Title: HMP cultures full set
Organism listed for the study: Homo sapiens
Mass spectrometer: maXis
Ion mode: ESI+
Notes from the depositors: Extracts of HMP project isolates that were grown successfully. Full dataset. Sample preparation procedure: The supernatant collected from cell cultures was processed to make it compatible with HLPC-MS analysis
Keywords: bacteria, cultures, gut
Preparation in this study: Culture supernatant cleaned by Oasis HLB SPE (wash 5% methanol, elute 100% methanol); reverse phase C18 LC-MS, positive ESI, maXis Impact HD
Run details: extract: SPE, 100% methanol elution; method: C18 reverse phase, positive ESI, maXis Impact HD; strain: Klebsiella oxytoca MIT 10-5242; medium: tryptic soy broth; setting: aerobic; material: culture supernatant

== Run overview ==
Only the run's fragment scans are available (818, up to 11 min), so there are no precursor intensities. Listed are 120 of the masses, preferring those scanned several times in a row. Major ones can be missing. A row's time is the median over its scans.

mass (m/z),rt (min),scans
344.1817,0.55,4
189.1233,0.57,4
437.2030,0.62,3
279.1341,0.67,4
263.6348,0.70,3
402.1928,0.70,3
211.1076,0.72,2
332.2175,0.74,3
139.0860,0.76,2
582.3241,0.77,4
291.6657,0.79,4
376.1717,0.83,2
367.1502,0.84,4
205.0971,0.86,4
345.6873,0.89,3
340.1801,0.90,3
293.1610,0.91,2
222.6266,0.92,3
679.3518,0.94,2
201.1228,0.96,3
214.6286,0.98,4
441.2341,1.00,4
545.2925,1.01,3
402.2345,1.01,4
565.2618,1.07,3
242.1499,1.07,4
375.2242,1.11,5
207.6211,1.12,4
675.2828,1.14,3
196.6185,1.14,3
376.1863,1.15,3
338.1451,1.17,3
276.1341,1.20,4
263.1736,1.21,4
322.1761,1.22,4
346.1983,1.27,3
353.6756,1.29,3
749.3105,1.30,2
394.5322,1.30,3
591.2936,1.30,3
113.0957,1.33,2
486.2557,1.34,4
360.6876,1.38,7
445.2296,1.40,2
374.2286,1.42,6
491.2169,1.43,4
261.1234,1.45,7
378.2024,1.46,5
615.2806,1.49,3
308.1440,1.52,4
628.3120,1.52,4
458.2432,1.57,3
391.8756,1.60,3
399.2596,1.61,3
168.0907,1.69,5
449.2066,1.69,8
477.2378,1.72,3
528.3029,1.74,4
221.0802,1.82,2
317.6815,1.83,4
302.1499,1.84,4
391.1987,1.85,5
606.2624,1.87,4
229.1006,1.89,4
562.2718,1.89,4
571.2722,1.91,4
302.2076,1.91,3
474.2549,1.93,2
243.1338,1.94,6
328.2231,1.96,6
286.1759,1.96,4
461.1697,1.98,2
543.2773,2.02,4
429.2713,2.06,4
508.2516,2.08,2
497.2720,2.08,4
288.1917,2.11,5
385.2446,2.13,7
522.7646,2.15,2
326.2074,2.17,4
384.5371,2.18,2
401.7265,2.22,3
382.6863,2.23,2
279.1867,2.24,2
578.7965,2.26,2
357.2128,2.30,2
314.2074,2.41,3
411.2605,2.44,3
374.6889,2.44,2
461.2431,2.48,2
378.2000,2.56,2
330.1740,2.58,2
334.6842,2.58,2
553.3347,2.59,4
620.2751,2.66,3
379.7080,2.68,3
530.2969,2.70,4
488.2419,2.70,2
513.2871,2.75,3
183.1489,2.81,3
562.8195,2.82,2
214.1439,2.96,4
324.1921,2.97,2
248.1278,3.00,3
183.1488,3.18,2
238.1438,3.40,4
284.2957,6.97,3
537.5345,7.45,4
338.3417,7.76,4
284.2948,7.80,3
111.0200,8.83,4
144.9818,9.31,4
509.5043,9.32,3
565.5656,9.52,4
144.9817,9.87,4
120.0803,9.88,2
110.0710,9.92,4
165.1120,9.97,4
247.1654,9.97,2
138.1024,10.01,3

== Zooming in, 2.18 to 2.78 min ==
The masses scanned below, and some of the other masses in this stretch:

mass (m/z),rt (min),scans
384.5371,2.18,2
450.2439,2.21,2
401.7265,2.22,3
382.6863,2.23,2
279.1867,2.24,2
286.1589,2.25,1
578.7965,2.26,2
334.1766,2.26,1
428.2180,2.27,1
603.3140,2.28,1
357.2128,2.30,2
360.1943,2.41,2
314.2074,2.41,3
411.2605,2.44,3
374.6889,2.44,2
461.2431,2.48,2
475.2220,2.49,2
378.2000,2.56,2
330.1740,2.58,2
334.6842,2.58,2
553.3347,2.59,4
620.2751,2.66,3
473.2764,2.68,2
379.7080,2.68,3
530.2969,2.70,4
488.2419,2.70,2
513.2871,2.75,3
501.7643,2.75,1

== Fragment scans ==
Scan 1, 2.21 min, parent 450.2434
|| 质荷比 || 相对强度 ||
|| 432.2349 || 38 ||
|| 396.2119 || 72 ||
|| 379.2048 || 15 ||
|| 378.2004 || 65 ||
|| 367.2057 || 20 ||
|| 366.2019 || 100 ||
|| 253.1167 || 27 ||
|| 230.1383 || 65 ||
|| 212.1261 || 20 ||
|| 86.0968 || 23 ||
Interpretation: Ion formula probably C19H36N3O9+. Estimated probability 0.60.
Structure candidates for C19H35N3O9 [M+H]+, most likely first:
  CC(C)CC(NCC(=O)C(O)C(O)C(O)CO)C(=O)NCC(=O)NC(C(=O)O)C(C)C (in silico): 6%
  CCC(C)C(NCC(=O)C(O)C(O)C(O)CO)C(=O)NCC(=O)NC(C(=O)O)C(C)C (in silico): 4%
  other: 90%
Assigned peaks:
  86.0968 C5H12N+
  212.1261 C11H18NO3+
  230.1383 C11H20NO4+
  366.2019 C18H28N3O5+
  378.2004 C19H28N3O5+
  396.2119 C19H30N3O6+ loss of 3 H2O
  432.2349 C19H34N3O8+ loss of H2O

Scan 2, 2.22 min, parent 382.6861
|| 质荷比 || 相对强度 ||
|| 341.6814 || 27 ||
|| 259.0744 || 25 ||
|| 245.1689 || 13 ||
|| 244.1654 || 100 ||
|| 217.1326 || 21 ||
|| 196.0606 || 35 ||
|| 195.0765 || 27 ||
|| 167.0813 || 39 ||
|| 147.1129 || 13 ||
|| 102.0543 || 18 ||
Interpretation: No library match. Formula: undetermined. By mass alone: 102.0543 C4H8NO2+.

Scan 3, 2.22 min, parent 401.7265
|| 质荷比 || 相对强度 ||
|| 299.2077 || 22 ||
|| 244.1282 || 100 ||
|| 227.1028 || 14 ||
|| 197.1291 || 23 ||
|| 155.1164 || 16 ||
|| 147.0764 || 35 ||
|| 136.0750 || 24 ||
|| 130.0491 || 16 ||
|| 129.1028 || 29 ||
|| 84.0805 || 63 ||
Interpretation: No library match. Formula: undetermined. By mass alone: 130.0491 C5H8NO3+, 129.1028 C6H13N2O+, 84.0805 C5H10N+. Commonly read as 84.0805 (lysine or pipecolate immonium), though other structures fit.

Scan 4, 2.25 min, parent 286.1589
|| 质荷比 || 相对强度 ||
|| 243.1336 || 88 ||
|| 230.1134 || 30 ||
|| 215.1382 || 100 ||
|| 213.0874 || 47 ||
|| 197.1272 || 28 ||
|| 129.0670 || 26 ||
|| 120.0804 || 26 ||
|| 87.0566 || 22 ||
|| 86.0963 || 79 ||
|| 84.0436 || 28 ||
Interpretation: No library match. Formula: undetermined. By mass alone: 120.0804 C8H10N+, 86.0963 C5H12N+. Commonly read as 120.0804 (phenylalanine immonium), 86.0963 (leucine or isoleucine immonium), though other structures fit.

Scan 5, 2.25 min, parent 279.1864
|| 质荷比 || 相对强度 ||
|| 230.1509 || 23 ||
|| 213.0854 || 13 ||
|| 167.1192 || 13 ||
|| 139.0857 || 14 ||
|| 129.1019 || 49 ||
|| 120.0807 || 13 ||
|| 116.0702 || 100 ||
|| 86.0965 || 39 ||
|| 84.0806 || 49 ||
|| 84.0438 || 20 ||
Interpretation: Ion formula probably C19H23N2+. This scan alone may not settle the call. Much of the strong signal is not assigned to this ion.

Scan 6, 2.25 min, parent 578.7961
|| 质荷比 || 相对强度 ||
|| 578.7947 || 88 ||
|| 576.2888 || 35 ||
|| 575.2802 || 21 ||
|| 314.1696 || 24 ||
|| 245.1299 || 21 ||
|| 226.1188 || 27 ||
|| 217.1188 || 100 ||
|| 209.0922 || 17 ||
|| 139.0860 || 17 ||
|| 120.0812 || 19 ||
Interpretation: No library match. Formula: undetermined. By mass alone: 120.0812 C8H10N+. Commonly read as 120.0812 (phenylalanine immonium), though other structures fit.

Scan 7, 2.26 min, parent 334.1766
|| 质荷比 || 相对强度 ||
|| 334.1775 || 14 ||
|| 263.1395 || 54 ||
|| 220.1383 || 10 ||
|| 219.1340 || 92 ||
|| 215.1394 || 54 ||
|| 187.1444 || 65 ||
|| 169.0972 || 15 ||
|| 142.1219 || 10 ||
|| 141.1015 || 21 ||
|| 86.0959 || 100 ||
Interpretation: Likely Ala-Pro-Phe, CC(N)C(=O)N1CCCC1C(=O)NC(Cc1ccccc1)C(=O)O or a close isomer (C17H23N3O4, [M+H]+). Estimated probability 0.70.
Assigned peaks:
  86.0959 C5H12N+
  141.1015 C7H13N2O+ loss of C10H11NO3
  142.1219 C8H16NO+ loss of C9H8N2O3
  169.0972 C8H13N2O2+ loss of C9H11NO2
  187.1444 C9H19N2O2+ loss of C8H5NO2
  215.1394 C10H19N2O3+ loss of C7H5NO
  219.1340 C9H19N2O4+ loss of C8H5N
  263.1395 C14H19N2O3+ loss of C3H5NO
  334.1775 C17H24N3O4+ precursor

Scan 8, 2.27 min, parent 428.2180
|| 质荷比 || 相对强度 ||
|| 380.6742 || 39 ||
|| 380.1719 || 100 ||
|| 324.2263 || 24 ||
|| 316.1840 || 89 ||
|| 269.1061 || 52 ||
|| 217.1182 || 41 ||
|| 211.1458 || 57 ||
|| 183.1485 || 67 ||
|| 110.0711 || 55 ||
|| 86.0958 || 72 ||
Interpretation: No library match. Formula: undetermined. By mass alone: 86.0958 C5H12N+. Commonly read as 86.0958 (leucine or isoleucine immonium), though other structures fit.

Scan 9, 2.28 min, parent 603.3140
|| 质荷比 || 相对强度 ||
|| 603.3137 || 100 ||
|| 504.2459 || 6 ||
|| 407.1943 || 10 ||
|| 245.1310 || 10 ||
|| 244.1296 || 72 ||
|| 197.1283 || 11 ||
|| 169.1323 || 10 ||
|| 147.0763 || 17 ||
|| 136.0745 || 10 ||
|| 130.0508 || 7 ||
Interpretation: Likely CC(C)C(N)C(=O)N1CCCC1C(=O)NC(Cc1ccc(O)cc1)C(=O)N1CCCC1C(=O)NC(CCC(N)=O)C(=O)O or a close isomer (C29H42N6O8, [M+H]+). Estimated probability 0.76.
Assigned peaks:
  136.0745 C8H10NO+
  147.0763 C5H11N2O3+
  169.1323 C9H17N2O+
  197.1283 C10H17N2O2+
  504.2459 C24H34N5O7+ loss of C5H9NO
  603.3137 C29H43N6O8+ precursor

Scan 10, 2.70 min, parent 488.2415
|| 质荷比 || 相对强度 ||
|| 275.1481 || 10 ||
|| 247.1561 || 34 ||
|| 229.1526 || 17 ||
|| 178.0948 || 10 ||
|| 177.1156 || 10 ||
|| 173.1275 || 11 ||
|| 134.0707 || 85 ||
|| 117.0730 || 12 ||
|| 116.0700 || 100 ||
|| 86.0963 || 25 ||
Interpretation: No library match. Ranked ion formulas (unconfirmed): C22H38N3O7S+ 0.09. By mass alone: 116.0700 C5H10NO2+, 86.0963 C5H12N+. Commonly read as 86.0963 (leucine or isoleucine immonium), though other structures fit.

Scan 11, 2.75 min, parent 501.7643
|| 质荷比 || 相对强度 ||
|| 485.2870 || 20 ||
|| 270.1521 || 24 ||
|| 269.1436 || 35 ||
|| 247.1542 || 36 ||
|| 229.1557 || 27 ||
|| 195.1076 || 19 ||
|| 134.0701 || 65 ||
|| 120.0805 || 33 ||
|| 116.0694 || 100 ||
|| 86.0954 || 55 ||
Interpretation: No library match. Formula: undetermined. By mass alone: 120.0805 C8H10N+, 116.0694 C5H10NO2+, 86.0954 C5H12N+. Commonly read as 120.0805 (phenylalanine immonium), 86.0954 (leucine or isoleucine immonium), though other structures fit.

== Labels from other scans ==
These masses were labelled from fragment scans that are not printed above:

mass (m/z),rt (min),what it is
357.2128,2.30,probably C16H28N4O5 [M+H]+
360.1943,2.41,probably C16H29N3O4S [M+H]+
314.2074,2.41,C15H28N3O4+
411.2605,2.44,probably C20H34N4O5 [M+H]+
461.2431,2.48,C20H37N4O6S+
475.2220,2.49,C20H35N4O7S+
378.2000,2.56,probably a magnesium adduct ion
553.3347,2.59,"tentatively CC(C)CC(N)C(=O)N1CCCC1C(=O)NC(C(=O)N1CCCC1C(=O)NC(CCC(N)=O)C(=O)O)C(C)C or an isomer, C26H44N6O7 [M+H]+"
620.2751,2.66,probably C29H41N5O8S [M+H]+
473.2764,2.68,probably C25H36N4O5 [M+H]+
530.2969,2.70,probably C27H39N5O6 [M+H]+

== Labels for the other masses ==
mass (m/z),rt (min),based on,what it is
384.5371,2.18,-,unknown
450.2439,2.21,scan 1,tentatively C19H36N3O9+
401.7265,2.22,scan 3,unknown
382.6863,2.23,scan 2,unknown
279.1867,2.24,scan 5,tentatively C19H23N2+ (the spectrum may be mixed)
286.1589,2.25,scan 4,unknown
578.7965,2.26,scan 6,unknown
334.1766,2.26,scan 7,"likely Ala-Pro-Phe or an isomer, C17H23N3O4 [M+H]+"
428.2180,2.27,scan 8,unknown
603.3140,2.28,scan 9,"likely CC(C)C(N)C(=O)N1CCCC1C(=O)NC(Cc1ccc(O)cc1)C(=O)N1CCCC1C(=O)NC(CCC(N)=O)C(=O)O or an isomer, C29H42N6O8 [M+H]+"
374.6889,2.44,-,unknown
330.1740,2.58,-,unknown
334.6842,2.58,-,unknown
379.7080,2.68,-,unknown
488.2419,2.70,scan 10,unknown
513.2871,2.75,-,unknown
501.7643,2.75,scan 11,unknown